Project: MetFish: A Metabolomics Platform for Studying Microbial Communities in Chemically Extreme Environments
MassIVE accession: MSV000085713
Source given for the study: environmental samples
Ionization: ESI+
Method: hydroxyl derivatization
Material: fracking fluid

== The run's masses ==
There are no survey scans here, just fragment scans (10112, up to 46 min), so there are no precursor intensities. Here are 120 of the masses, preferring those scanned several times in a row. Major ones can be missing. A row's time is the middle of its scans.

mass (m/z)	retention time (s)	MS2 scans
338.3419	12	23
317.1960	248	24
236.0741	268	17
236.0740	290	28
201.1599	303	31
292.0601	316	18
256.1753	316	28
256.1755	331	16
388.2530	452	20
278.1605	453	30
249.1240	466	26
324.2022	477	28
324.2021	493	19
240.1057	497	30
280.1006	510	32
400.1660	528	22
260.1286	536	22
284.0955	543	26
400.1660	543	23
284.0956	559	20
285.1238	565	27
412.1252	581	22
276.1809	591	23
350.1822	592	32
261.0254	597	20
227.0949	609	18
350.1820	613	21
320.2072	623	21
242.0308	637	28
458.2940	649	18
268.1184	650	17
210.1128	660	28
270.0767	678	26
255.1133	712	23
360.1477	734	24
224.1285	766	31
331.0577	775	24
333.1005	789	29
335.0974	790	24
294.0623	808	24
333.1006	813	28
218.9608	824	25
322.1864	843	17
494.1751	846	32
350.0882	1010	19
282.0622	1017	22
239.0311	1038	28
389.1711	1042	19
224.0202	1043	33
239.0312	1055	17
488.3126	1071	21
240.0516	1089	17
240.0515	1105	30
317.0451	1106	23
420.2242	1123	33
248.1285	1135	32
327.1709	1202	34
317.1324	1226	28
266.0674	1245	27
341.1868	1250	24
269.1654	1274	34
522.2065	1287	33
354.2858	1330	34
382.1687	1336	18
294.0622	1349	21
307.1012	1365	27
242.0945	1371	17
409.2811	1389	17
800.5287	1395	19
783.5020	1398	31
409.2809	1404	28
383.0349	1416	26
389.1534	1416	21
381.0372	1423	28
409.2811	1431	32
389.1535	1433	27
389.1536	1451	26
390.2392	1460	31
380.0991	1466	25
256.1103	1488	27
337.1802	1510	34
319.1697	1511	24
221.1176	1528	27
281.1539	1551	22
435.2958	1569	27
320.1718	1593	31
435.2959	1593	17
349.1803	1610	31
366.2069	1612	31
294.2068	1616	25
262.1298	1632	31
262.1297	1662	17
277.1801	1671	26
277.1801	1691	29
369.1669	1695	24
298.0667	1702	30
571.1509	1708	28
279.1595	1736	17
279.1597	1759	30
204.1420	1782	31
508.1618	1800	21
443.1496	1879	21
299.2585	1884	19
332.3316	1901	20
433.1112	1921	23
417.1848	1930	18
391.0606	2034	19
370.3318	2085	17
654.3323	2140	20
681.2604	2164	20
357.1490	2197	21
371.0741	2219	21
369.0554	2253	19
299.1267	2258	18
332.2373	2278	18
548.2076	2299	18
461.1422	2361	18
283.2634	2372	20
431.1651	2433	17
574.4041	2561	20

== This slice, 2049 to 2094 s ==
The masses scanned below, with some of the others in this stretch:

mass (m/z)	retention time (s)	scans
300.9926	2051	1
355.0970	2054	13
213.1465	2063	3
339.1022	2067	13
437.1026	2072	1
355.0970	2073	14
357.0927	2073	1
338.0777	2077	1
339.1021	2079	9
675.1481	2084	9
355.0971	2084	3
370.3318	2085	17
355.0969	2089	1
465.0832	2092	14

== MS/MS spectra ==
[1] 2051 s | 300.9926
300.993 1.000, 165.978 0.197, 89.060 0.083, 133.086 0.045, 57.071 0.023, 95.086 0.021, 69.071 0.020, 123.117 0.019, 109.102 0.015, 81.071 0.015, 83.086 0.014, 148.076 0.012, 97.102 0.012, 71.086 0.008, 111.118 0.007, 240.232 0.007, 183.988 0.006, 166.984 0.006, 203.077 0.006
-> C14H9N2S3+; most likely C14H8N2S3 as [M+H]+. No structure assigned.
Chance of each structure for C14H8N2S3 [M+H]+:
2-(1,3-benzothiazol-2-ylsulfanyl)-1,3-benzothiazole, c1ccc2sc(Sc3nc4ccccc4s3)nc2c1: 19%
1-isothiocyanato-4-(4-isothiocyanatophenyl)sulfanylbenzene, S=C=Nc1ccc(Sc2ccc(N=C=S)cc2)cc1: 8%
none of these: 73%
Annotated peaks:
165.978 C7H4NS2+
300.993 C14H9N2S3+ precursor

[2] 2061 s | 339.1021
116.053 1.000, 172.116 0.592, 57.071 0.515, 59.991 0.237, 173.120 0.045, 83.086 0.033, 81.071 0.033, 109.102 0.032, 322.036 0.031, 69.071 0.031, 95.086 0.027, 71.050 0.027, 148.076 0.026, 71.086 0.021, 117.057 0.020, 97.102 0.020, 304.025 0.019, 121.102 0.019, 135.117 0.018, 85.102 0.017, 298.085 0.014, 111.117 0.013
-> C16H23N2S3+; most likely C16H22N2S3 as [M+H]+. No structure assigned. Class: Benzothiazoles.
Annotated peaks:
57.071 C4H9+
59.991 CH2NS+
116.053 C5H10NS+
172.116 C9H18NS+

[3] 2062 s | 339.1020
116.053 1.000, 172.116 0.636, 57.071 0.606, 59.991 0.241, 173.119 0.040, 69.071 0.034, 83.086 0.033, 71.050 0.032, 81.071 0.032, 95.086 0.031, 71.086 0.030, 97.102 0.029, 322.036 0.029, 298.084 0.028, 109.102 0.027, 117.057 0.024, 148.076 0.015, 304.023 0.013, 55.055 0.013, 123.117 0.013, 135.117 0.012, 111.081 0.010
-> C16H23N2S3+; most likely C16H22N2S3 as [M+H]+. No structure assigned. Class: Benzothiazoles.
Annotated peaks:
57.071 C4H9+
59.991 CH2NS+
116.053 C5H10NS+
172.116 C9H18NS+

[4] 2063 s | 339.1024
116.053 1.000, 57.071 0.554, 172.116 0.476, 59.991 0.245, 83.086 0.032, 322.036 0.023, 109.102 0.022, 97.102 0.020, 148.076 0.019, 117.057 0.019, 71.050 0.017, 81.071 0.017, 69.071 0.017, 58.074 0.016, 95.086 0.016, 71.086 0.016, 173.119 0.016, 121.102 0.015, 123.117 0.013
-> C16H23N2S3+; most likely C16H22N2S3 as [M+H]+. No structure assigned. Class: Benzothiazoles.
Annotated peaks:
57.071 C4H9+
59.991 CH2NS+
116.053 C5H10NS+
172.116 C9H18NS+

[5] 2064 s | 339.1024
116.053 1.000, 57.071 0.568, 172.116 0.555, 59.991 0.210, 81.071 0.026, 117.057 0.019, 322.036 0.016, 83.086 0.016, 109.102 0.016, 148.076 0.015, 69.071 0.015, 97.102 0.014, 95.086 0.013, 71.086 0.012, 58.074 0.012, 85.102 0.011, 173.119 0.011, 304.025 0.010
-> C16H23N2S3+; most likely C16H22N2S3 as [M+H]+. No structure assigned. Class: Benzothiazoles.
Annotated peaks:
57.071 C4H9+
59.991 CH2NS+
116.053 C5H10NS+
172.116 C9H18NS+

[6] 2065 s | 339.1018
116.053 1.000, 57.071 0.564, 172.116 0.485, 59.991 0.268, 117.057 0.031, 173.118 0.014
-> C16H23N2S3+; most likely C16H22N2S3 as [M+H]+. No structure assigned. Class: Benzothiazoles.
Annotated peaks:
57.071 C4H9+
59.991 CH2NS+
116.053 C5H10NS+
172.116 C9H18NS+

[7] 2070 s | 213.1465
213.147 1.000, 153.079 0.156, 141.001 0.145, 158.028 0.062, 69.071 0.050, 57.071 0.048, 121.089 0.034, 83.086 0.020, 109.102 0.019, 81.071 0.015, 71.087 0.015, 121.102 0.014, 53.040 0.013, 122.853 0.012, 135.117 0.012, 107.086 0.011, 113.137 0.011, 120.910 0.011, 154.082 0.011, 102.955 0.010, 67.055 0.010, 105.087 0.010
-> By mass alone: 71.087 C5H11+, 57.071 C4H9+. No confident formula. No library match.

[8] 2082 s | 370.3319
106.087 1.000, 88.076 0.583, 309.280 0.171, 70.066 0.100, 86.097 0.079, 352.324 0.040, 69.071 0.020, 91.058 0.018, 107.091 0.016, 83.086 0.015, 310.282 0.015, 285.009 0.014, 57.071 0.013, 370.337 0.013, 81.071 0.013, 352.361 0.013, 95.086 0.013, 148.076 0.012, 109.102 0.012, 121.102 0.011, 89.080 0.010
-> Tentative: FA 18:1 amide of diethanolamine (C22H43NO3, [M+H]+). Compound class: N-acyl amide.
Annotated peaks:
70.066 C4H8N+
88.076 C4H10NO+
106.087 C4H12NO2+
309.280 C20H37O2+ (loss of C2H7NO)
352.324 C22H42NO2+ (loss of H2O)
370.337 C22H44NO3+ precursor

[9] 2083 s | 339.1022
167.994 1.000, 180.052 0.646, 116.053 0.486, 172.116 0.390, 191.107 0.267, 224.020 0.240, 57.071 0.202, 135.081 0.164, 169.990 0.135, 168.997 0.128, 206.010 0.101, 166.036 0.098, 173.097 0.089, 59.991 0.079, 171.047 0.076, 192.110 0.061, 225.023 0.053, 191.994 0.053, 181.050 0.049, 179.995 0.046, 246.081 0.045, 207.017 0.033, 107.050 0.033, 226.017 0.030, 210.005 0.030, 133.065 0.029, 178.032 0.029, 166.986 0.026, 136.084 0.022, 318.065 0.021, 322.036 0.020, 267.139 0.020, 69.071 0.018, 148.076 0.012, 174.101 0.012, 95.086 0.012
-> C16H23N2S3+; most likely C16H22N2S3 as [M+H]+. No structure assigned. Class: Benzothiazoles.
Chance of each structure for C16H22N2S3 [M+H]+:
CC(C)CN(CC(C)C)C(=S)Sc1nc2ccccc2s1: 16%
CCCCN(CCCC)C(=S)Sc1nc2ccccc2s1 (in silico): 4%
none of these: 80%
Annotated peaks:
57.071 C4H9+
59.991 CH2NS+
116.053 C5H10NS+
167.994 C7H6NS2+
172.116 C9H18NS+
179.995 C8H6NS2+
191.994 C9H6NS2+
206.010 C10H8NS2+

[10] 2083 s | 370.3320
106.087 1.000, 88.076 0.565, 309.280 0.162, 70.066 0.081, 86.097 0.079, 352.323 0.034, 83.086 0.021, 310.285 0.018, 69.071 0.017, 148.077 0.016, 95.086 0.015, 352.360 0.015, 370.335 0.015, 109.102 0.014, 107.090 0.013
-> C22H43NO3, [M+H]+: FA 18:1 amide of diethanolamine or an isomer (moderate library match). Compound class: N-acyl amide.
Annotated peaks:
70.066 C4H8N+
88.076 C4H10NO+
106.087 C4H12NO2+
309.280 C20H37O2+ (loss of C2H7NO)
352.323 C22H42NO2+ (loss of H2O)
370.335 C22H44NO3+ precursor

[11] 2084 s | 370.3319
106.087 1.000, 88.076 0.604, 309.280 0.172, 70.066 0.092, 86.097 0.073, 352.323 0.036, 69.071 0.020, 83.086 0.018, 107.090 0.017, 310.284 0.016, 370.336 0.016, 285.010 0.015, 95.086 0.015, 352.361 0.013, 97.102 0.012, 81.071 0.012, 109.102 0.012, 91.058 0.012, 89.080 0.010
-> Level 3: C22H43NO3 | [M+H]+ | FA 18:1 amide of diethanolamine or isomer. Belongs to N-acyl amide.
Annotated peaks:
70.066 C4H8N+
88.076 C4H10NO+
106.087 C4H12NO2+
309.280 C20H37O2+ (loss of C2H7NO)
352.323 C22H42NO2+ (loss of H2O)
370.336 C22H44NO3+ precursor

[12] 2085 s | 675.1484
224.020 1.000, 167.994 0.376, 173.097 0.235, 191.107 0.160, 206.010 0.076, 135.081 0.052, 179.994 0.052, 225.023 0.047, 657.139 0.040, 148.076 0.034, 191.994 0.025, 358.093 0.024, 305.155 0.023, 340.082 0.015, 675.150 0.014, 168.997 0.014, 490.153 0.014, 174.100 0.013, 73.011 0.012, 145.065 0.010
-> Formula only (level 4): C23H27FN8O13S, [M+H]+.
Annotated peaks:
135.081 C9H11O+
173.097 C12H13O+
675.150 C23H28FN8O13S+ precursor

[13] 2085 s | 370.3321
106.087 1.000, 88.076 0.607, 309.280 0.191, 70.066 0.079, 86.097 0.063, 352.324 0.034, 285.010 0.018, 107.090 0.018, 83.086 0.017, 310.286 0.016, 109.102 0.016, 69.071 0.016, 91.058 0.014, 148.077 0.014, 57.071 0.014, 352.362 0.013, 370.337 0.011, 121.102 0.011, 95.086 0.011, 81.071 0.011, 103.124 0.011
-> C22H43NO3, [M+H]+: FA 18:1 amide of diethanolamine or an isomer (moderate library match). Class: N-acyl amide.
Annotated peaks:
70.066 C4H8N+
88.076 C4H10NO+
106.087 C4H12NO2+
309.280 C20H37O2+ (loss of C2H7NO)
352.324 C22H42NO2+ (loss of H2O)
370.337 C22H44NO3+ precursor

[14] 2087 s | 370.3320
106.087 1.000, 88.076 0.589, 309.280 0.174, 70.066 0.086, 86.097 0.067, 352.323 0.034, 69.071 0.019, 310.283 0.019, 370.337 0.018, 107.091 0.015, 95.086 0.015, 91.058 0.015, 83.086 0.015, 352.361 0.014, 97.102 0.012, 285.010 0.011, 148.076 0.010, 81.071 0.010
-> [M+H]+ of C22H43NO3. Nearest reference: FA 18:1 amide of diethanolamine; the fit is partial. Class: N-acyl amide.
Annotated peaks:
70.066 C4H8N+
88.076 C4H10NO+
106.087 C4H12NO2+
309.280 C20H37O2+ (loss of C2H7NO)
352.323 C22H42NO2+ (loss of H2O)
370.337 C22H44NO3+ precursor

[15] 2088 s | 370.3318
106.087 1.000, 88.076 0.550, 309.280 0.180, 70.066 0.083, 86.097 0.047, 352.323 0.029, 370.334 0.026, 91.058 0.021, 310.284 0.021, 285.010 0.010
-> [M+H]+ of C22H43NO3. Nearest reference: FA 18:1 amide of diethanolamine; the fit is partial. Class: N-acyl amide.
Annotated peaks:
70.066 C4H8N+
88.076 C4H10NO+
106.087 C4H12NO2+
309.280 C20H37O2+ (loss of C2H7NO)
352.323 C22H42NO2+ (loss of H2O)
370.334 C22H44NO3+ precursor

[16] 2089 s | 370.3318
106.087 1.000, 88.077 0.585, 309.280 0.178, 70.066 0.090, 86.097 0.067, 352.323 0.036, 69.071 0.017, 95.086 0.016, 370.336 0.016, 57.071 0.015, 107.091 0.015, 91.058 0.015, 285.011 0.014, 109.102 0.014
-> Tentative: FA 18:1 amide of diethanolamine (C22H43NO3, [M+H]+). Compound class: N-acyl amide.
Annotated peaks:
70.066 C4H8N+
88.077 C4H10NO+
106.087 C4H12NO2+
309.280 C20H37O2+ (loss of C2H7NO)
352.323 C22H42NO2+ (loss of H2O)
370.336 C22H44NO3+ precursor

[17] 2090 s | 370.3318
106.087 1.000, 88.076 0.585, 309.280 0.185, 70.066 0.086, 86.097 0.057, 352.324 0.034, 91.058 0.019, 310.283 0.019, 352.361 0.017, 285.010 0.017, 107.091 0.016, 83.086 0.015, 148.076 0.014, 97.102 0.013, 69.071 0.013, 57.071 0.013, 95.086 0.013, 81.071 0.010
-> Tentative: FA 18:1 amide of diethanolamine (C22H43NO3, [M+H]+). Compound class: N-acyl amide.
Annotated peaks:
70.066 C4H8N+
88.076 C4H10NO+
106.087 C4H12NO2+
309.280 C20H37O2+ (loss of C2H7NO)
352.324 C22H42NO2+ (loss of H2O)

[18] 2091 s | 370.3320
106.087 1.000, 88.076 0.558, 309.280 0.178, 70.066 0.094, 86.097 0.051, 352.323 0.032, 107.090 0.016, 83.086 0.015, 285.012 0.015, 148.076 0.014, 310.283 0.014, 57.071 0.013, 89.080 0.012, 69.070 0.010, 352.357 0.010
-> Tentative: FA 18:1 amide of diethanolamine (C22H43NO3, [M+H]+). Double-bond position and branching are not determined. Compound class: N-acyl amide.
Annotated peaks:
70.066 C4H8N+
88.076 C4H10NO+
106.087 C4H12NO2+
309.280 C20H37O2+ (loss of C2H7NO)
352.323 C22H42NO2+ (loss of H2O)

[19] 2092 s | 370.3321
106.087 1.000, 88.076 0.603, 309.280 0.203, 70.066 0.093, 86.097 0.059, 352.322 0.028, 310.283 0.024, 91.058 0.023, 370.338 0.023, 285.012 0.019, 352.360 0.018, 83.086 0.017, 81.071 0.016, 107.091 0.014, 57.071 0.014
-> C22H43NO3, [M+H]+: FA 18:1 amide of diethanolamine or an isomer (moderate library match). Class: N-acyl amide.
Annotated peaks:
70.066 C4H8N+
88.076 C4H10NO+
106.087 C4H12NO2+
309.280 C20H37O2+ (loss of C2H7NO)
352.322 C22H42NO2+ (loss of H2O)
370.338 C22H44NO3+ precursor

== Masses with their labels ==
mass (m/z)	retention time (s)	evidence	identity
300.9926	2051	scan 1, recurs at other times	probably C14H8N2S3 [M+H]+ (perhaps background, or a peak's tail)
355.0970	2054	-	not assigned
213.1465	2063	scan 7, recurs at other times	not assigned (perhaps background, or a peak's tail)
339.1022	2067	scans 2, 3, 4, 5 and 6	probably C16H22N2S3 [M+H]+
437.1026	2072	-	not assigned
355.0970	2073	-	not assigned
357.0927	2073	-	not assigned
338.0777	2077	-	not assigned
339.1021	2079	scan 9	probably C16H22N2S3 [M+H]+
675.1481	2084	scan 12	probably C23H27FN8O13S [M+H]+
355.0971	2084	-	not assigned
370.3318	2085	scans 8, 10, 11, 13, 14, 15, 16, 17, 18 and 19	tentatively FA 18:1 amide of diethanolamine or an isomer, C22H43NO3 [M+H]+, usually a lab contaminant
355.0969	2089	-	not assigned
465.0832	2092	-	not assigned